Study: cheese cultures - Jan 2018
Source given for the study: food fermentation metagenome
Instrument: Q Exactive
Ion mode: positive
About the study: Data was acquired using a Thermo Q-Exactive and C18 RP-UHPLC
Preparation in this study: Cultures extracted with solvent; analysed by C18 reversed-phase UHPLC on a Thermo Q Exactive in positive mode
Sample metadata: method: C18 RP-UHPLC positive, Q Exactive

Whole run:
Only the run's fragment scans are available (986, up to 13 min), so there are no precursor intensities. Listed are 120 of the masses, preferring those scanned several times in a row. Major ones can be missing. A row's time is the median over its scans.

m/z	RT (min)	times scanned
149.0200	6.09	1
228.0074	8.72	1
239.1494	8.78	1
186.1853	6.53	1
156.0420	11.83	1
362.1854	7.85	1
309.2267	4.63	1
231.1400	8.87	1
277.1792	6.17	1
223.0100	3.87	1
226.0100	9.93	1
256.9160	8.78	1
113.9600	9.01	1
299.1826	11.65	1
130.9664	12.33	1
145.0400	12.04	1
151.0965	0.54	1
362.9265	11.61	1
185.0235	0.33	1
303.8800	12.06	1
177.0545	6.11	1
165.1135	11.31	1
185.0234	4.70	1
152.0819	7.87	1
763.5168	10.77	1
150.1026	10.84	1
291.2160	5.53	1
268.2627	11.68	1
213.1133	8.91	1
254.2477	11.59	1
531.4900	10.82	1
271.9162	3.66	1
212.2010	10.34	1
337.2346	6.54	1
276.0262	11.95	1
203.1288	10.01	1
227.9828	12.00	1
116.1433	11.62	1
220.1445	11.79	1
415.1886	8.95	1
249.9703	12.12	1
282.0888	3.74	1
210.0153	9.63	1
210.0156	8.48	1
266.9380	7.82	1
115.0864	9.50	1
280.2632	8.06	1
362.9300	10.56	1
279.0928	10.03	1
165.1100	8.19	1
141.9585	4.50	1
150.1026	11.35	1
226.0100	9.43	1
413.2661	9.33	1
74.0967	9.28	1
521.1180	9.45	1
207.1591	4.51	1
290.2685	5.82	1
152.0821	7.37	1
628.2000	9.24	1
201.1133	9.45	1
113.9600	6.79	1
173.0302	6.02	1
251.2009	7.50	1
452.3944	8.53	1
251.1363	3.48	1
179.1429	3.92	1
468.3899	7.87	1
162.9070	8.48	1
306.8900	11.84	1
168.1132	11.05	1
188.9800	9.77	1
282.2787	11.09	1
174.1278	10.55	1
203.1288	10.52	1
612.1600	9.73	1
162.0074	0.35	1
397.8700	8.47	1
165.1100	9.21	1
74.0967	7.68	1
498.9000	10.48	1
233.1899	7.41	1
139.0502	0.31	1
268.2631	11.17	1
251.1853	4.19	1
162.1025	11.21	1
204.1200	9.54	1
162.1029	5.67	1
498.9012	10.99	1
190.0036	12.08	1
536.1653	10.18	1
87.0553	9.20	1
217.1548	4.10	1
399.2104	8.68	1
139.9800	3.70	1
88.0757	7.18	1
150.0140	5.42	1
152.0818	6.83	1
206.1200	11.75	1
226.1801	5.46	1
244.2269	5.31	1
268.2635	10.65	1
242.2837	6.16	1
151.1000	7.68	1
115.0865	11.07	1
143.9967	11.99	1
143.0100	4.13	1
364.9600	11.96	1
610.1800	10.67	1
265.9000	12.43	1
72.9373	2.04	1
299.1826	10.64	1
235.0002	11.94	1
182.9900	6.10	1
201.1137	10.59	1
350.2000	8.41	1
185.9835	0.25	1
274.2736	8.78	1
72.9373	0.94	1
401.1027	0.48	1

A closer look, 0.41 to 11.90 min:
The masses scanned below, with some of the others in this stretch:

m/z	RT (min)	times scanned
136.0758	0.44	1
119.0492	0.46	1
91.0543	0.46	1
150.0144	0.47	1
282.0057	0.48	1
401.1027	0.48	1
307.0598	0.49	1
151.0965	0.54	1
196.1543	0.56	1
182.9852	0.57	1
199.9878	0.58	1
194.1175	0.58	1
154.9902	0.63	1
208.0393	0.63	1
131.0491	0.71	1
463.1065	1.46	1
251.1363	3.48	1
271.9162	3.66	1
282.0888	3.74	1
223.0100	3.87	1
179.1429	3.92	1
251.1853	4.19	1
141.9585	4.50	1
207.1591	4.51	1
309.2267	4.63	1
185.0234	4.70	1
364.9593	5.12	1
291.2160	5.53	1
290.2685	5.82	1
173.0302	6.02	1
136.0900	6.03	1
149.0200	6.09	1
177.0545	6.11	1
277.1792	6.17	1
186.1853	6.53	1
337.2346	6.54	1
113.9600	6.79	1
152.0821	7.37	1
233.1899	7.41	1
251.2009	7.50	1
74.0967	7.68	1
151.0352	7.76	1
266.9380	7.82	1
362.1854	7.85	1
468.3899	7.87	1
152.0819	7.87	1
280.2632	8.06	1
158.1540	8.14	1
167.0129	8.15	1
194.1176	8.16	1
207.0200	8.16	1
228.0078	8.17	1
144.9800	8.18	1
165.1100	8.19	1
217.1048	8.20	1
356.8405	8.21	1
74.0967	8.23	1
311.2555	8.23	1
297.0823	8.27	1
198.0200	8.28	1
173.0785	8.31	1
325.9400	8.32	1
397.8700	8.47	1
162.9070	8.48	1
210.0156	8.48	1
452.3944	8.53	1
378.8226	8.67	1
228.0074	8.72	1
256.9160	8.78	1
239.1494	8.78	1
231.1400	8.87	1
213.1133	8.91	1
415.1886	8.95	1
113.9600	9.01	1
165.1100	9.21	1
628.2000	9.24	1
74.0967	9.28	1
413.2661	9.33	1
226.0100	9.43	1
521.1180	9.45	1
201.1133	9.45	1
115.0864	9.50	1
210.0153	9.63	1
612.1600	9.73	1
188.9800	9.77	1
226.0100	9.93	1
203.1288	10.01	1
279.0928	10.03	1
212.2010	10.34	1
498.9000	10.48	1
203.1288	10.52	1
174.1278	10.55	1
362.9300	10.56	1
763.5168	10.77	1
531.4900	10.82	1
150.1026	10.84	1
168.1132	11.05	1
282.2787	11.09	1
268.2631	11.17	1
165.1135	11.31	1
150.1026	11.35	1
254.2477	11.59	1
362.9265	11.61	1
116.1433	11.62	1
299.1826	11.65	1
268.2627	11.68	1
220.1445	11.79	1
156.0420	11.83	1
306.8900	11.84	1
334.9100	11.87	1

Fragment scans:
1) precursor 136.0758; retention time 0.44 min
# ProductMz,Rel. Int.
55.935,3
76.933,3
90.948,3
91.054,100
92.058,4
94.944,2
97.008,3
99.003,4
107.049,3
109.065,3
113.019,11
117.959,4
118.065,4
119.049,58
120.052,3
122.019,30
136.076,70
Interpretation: Ion formula C8H10NO+; adduct and structure open. A better scan would help confirm this.
Peak formulas, by exact mass: 91.054 = C7H7+ (CH3NO lost); 118.065 = C8H8N+ (H2O lost); 119.049 = C8H7O+ (NH3 lost); 136.076 = C8H10NO+ (precursor)

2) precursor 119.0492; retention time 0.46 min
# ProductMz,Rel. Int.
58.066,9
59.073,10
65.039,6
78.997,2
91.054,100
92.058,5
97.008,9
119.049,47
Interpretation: Ion formula C8H7O+; adduct and structure open.
Possible structures (probability): Phenylacetic acid, O=C(O)Cc1ccccc1 as [M+H-H2O]+ (18%); Benzofuran, c1ccc2occc2c1 as [M+H]+ (7%); 2-[(E)-but-1-en-3-ynyl]furan, C#CC=Cc1ccco1 as [M+H]+ (4%); none of these (71%)
Peak formulas, by exact mass: 65.039 = C5H5+ (C3H2O lost); 91.054 = C7H7+ (CO lost); 119.049 = C8H7O+ (precursor)

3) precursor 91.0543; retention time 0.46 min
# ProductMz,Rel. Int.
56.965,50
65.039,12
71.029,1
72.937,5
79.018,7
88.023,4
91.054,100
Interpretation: Ion formula C7H7+; adduct and structure open. Possibly formed in the source.

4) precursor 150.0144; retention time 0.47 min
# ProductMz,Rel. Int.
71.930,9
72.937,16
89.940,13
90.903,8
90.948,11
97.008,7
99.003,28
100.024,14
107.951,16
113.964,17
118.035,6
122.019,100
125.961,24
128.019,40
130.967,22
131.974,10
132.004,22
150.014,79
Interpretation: Mass differences fit H2O to 132.004, CO to 122.019. No formula scored well. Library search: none.

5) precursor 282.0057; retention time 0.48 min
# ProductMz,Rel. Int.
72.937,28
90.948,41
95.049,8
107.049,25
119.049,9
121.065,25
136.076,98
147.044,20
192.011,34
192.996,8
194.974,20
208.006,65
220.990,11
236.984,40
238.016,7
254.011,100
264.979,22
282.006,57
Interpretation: Probably not a sample metabolite as such: iron adduct ion, FeC10H12NO5+.

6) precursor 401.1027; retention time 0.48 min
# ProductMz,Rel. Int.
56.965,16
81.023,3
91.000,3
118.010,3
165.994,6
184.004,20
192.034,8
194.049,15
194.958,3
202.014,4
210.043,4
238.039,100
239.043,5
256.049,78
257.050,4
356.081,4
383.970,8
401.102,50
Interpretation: Probably not a sample metabolite as such: iron adduct ion, FeC18H23N3O4+. A better scan would help confirm this.

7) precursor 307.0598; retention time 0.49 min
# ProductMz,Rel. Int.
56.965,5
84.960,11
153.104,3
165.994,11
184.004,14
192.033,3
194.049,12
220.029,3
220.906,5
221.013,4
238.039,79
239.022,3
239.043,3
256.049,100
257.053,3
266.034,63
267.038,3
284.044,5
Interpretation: Candidate ion formulas, none certain: C10H15N2O7S+, score 0.11. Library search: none.

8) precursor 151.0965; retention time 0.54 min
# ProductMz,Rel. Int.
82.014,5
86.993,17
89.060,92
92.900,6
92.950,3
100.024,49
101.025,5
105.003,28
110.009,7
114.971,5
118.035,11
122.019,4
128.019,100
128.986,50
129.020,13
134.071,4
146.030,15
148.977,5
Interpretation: Ion formula C6H15O4+; adduct and structure open. Some main peaks are unassigned, so the spectrum may be mixed.

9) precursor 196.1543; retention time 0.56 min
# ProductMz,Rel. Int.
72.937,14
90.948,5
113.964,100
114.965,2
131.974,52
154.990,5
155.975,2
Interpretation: Likely inorganic or metal-containing ion.

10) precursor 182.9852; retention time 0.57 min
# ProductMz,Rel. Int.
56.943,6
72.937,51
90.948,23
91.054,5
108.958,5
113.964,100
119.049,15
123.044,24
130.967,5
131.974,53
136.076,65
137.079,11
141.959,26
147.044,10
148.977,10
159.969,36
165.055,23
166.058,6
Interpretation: Probably not a sample metabolite as such: iron adduct ion, FeC5H7N2O2+.

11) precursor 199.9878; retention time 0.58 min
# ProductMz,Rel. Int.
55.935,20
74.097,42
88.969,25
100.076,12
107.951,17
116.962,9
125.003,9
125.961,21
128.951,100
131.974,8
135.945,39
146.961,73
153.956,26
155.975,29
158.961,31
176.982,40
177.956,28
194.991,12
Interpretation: Likely inorganic or metal-containing ion.

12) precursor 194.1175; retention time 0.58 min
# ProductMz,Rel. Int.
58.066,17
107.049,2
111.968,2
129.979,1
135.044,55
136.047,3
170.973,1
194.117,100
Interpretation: Ion C11H16NO2+, likely [M]+ of C11H16NO2; structure open.
Possible structures for C11H16NO2 [M]+ (probability): (4-carboxyphenyl)methyl-trimethylazanium, C[N+](C)(C)Cc1ccc(C(=O)O)cc1 (57%); (3-carboxyphenyl)methyl-trimethylazanium, C[N+](C)(C)Cc1cccc(C(=O)O)c1 (6%); none of these (37%)
Peak formulas, by exact mass: 58.066 = C3H8N+ (C8H8O2 lost); 135.044 = C8H7O2+ (C3H9N lost); 194.117 = C11H16NO2+ (precursor)

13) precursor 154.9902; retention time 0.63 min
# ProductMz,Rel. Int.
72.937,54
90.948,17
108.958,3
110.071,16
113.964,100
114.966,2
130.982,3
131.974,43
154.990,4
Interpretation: Likely inorganic or metal-containing ion.

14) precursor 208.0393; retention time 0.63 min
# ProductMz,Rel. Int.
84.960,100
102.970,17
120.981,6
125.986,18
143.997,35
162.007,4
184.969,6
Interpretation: Probably not a sample metabolite as such: calcium adduct ion, CaC7H10N3O2+.

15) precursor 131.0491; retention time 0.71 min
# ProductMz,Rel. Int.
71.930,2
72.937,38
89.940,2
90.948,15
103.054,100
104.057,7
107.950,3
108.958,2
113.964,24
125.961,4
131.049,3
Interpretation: Ion formula C9H7O+; adduct and structure open.
Peak formulas, by exact mass: 103.054 = C8H7+ (CO lost); 131.049 = C9H7O+ (precursor)

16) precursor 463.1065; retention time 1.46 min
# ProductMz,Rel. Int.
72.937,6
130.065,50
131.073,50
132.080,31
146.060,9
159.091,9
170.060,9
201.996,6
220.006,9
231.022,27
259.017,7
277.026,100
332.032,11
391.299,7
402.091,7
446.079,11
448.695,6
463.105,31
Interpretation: Level 4: C21H13F2N8O3+.
Peak formulas, by exact mass: 146.060 = C9H8NO+; 402.091 = C20H10F2N7O+ (CH3NO2 lost); 446.079 = C21H10F2N7O3+ (NH3 lost); 463.105 = C21H13F2N8O3+ (precursor)

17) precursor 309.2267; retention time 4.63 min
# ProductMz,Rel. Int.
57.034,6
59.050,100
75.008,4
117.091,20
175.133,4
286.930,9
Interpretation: Ion C15H33O6+, likely [M+H]+ of C15H32O6; structure open. Class: Organooxygen compounds.
Possible structures for C15H32O6 [M+H]+ (probability): PPG (5), CC(O)COC(C)COC(C)COC(C)COC(C)CO (28%); CC(O)COCC(C)OC(C)COCC(C)OC(C)CO (8%); CC(O)COC(C)COCC(C)OCC(C)OCC(C)O (4%); OCCCOCCCOCCCOCCCOCCCO (3%); none of these (57%)
Peak formulas, by exact mass: 57.034 = C3H5O+; 59.050 = C3H7O+; 117.091 = C6H13O2+ (C9H20O4 lost); 175.133 = C9H19O3+ (C6H14O3 lost)

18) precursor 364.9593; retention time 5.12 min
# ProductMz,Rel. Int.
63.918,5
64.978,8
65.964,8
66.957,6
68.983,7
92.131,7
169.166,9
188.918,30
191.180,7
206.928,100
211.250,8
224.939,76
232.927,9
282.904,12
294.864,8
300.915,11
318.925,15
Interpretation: Likely inorganic or metal-containing ion.

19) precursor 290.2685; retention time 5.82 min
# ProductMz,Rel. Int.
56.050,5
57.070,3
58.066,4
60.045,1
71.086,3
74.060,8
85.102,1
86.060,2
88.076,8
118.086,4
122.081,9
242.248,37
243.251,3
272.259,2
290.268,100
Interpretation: Ion formula C16H36NO3+; adduct and structure open. Class: Organonitrogen compounds.
Peak formulas, by exact mass: 56.050 = C3H6N+; 57.070 = C4H9+; 58.066 = C3H8N+; 71.086 = C5H11+; 74.060 = C3H8NO+; 86.060 = C4H8NO+; 88.076 = C4H10NO+; 118.086 = C5H12NO2+ (C11H24O lost); 122.081 = C4H12NO3+ (C12H24 lost); 242.248 = C15H32NO+ (CH4O2 lost); 272.259 = C16H34NO2+ (H2O lost); 290.268 = C16H36NO3+ (precursor)

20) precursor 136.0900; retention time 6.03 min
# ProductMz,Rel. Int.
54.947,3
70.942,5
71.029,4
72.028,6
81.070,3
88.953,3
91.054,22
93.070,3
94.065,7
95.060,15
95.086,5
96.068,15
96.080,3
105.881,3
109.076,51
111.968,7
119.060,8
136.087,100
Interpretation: No formula scored well. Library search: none.

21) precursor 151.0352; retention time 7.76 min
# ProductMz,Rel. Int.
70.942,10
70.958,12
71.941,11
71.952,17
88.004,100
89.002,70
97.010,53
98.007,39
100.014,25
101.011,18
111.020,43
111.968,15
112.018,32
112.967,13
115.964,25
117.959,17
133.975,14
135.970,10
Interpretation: No formula scored well. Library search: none.

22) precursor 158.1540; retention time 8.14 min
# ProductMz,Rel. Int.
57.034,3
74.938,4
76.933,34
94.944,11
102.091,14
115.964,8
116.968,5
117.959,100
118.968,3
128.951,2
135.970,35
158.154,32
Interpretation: Ion formula probably C9H20NO+. Some main peaks are unassigned, so the spectrum may be mixed.

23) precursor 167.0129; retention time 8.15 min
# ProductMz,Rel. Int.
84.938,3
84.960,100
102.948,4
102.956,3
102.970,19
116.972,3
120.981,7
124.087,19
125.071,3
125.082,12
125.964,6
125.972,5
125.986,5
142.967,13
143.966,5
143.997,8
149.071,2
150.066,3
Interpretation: Likely inorganic or metal-containing ion.

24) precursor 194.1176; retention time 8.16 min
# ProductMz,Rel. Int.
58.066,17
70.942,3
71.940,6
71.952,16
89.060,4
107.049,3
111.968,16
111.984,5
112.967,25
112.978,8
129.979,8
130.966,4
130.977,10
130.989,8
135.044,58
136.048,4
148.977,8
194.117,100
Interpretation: Ion C11H16NO2+, likely [M]+ of C11H16NO2; structure open.

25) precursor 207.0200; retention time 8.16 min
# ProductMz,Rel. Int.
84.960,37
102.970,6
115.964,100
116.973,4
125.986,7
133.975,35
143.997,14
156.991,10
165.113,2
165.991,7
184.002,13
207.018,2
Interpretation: Likely inorganic or metal-containing ion.

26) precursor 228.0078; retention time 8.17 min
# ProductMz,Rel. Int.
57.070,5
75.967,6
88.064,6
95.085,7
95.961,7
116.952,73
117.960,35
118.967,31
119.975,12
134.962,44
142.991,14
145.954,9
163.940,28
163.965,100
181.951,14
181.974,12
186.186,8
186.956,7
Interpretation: Likely inorganic or metal-containing ion.

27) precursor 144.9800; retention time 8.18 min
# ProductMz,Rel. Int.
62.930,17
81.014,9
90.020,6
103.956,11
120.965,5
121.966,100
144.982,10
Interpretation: Likely inorganic or metal-containing ion. A better scan would help confirm this.

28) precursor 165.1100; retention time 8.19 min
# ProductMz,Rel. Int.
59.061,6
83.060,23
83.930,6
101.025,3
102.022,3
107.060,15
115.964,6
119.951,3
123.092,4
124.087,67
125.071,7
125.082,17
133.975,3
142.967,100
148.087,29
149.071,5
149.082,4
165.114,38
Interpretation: No formula scored well. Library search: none.

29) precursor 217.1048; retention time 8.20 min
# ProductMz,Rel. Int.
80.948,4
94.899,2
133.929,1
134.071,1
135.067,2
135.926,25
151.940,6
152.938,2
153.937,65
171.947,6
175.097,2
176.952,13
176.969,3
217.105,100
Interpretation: Likely inorganic or metal-containing ion.

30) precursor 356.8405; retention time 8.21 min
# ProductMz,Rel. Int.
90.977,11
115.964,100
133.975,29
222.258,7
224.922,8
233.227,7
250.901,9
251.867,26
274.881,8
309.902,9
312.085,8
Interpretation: Likely inorganic or metal-containing ion.

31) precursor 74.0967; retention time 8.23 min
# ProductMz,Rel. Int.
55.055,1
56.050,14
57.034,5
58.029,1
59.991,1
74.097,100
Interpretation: Ion formula C4H12N+; adduct and structure open. A better scan would help confirm this.

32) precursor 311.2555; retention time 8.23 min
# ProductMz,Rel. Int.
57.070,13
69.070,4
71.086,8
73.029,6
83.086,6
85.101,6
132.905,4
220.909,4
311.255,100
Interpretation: [M+Na]+ of C17H36O3; a weak lead is 2-(2-tridecoxyethoxy)ethanol, CCCCCCCCCCCCCOCCOCCO or something close to it. A better scan would help confirm this.
Peak formulas, by exact mass: 57.070 = C4H9+; 69.070 = C5H9+; 71.086 = C5H11+; 73.029 = C3H5O2+; 83.086 = C6H11+; 85.101 = C6H13+; 311.255 = C17H36NaO3+ (precursor)

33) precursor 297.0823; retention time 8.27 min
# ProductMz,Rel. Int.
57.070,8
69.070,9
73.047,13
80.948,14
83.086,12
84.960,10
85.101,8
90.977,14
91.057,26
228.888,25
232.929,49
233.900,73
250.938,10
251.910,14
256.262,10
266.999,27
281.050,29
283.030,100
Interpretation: Likely metal adduct ion.

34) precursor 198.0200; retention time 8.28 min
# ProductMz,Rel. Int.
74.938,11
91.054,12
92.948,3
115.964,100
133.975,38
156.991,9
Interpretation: Likely inorganic or metal-containing ion.

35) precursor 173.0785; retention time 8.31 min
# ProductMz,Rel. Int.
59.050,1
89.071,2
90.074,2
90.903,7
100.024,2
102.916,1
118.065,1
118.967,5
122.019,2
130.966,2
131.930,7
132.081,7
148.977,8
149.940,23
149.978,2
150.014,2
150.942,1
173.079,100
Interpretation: Likely inorganic or metal-containing ion.

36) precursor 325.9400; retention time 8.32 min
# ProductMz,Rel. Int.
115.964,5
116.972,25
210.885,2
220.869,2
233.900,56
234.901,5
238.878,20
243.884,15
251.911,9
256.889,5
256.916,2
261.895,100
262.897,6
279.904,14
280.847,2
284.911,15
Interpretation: Likely inorganic or metal-containing ion.

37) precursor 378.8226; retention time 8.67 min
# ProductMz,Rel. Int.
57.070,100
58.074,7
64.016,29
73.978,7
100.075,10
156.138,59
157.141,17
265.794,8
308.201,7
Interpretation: No formula scored well. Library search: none.

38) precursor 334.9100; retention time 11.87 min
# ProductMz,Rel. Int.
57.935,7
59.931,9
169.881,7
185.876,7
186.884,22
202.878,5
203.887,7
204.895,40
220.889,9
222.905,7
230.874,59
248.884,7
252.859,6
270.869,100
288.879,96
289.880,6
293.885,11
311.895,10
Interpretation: Likely inorganic or metal-containing ion.

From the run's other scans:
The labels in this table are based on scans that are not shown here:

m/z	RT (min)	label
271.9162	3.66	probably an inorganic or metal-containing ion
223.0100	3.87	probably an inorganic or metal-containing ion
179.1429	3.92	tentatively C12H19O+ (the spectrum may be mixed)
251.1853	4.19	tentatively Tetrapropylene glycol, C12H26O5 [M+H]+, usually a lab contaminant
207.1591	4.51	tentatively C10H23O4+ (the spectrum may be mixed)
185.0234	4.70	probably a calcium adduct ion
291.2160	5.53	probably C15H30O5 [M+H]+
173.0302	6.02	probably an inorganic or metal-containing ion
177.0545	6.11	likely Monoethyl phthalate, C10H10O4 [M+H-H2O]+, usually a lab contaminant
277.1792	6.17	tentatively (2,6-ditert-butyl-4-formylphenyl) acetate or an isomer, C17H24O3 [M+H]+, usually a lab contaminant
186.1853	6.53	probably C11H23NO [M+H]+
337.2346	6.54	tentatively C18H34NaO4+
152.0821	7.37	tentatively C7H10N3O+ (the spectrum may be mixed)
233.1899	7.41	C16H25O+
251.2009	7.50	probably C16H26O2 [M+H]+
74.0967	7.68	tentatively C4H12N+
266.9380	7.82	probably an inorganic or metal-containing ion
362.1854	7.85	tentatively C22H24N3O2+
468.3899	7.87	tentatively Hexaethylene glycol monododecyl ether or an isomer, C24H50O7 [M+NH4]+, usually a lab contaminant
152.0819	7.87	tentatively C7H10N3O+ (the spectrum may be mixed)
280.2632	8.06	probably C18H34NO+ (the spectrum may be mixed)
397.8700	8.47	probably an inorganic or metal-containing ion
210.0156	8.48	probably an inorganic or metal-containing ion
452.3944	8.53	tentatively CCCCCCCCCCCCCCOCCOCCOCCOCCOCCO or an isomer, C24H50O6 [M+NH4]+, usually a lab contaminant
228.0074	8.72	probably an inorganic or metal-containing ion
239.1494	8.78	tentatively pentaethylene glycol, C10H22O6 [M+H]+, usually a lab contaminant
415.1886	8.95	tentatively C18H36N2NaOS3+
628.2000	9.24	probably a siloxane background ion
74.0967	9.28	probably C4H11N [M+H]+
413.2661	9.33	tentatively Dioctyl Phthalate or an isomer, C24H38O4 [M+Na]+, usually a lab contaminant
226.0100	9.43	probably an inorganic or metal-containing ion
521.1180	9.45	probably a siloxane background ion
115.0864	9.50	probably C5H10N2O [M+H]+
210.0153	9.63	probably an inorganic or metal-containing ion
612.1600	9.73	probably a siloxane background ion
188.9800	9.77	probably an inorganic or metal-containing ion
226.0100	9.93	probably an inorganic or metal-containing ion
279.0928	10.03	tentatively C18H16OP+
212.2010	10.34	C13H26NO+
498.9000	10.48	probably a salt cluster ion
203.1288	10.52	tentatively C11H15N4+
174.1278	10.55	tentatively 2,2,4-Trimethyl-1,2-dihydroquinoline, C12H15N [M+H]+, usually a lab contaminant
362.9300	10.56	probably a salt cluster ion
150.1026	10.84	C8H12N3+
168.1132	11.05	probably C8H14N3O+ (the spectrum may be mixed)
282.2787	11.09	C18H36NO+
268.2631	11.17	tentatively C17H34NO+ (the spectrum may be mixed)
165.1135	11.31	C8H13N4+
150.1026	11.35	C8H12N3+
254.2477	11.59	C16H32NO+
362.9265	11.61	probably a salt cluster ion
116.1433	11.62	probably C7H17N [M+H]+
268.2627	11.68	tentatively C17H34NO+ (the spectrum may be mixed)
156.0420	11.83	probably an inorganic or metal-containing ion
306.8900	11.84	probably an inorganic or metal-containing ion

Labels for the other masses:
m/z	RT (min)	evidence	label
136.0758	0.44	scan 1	probably C8H10NO+
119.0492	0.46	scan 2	C8H7O+
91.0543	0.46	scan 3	probably C7H7+
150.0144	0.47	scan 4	no label
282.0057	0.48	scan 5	probably an iron adduct ion
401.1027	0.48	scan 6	probably an iron adduct ion
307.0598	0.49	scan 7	no label
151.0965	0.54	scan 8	probably C6H15O4+ (the spectrum may be mixed)
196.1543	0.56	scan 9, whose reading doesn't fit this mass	no label
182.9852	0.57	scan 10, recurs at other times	probably an iron adduct ion (perhaps background, or a peak's tail)
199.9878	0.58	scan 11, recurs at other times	probably an inorganic or metal-containing ion (perhaps background, or a peak's tail)
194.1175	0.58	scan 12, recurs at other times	probably C11H16NO2 [M]+ (perhaps background, or a peak's tail)
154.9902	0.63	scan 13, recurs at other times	probably an inorganic or metal-containing ion (perhaps background, or a peak's tail)
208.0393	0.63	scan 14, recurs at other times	probably a calcium adduct ion (perhaps background, or a peak's tail)
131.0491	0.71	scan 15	C9H7O+
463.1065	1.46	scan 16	C21H13F2N8O3+
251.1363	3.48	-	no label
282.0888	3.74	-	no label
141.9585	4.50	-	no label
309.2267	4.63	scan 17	probably C15H32O6 [M+H]+
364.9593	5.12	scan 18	probably an inorganic or metal-containing ion
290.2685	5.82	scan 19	C16H36NO3+
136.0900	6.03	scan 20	no label
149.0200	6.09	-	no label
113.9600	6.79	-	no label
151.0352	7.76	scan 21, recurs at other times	no label (perhaps background, or a peak's tail)
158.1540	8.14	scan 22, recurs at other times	tentatively C9H20NO+ (the spectrum may be mixed) (perhaps background, or a peak's tail)
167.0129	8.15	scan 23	probably an inorganic or metal-containing ion
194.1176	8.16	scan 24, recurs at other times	probably C11H16NO2 [M]+ (perhaps background, or a peak's tail)
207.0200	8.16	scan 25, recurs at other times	probably an inorganic or metal-containing ion (perhaps background, or a peak's tail)
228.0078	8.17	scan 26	probably an inorganic or metal-containing ion
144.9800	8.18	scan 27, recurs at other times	probably an inorganic or metal-containing ion (perhaps background, or a peak's tail)
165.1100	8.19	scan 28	no label
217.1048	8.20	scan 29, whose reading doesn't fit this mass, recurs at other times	no label (perhaps background, or a peak's tail)
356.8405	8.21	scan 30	probably an inorganic or metal-containing ion
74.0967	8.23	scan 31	probably C4H12N+
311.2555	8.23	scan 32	tentatively 2-(2-tridecoxyethoxy)ethanol or an isomer, C17H36O3 [M+Na]+, usually a lab contaminant
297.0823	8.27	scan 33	probably a metal adduct ion
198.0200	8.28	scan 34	probably an inorganic or metal-containing ion
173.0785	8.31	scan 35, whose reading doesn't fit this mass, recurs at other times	no label (perhaps background, or a peak's tail)
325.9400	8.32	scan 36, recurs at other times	probably an inorganic or metal-containing ion (perhaps background, or a peak's tail)
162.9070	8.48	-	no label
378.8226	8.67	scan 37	no label
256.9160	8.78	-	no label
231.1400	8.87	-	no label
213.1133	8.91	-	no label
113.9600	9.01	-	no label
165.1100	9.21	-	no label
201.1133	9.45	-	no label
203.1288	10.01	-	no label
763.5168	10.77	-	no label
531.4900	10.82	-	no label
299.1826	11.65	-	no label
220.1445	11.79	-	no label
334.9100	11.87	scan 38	probably an inorganic or metal-containing ion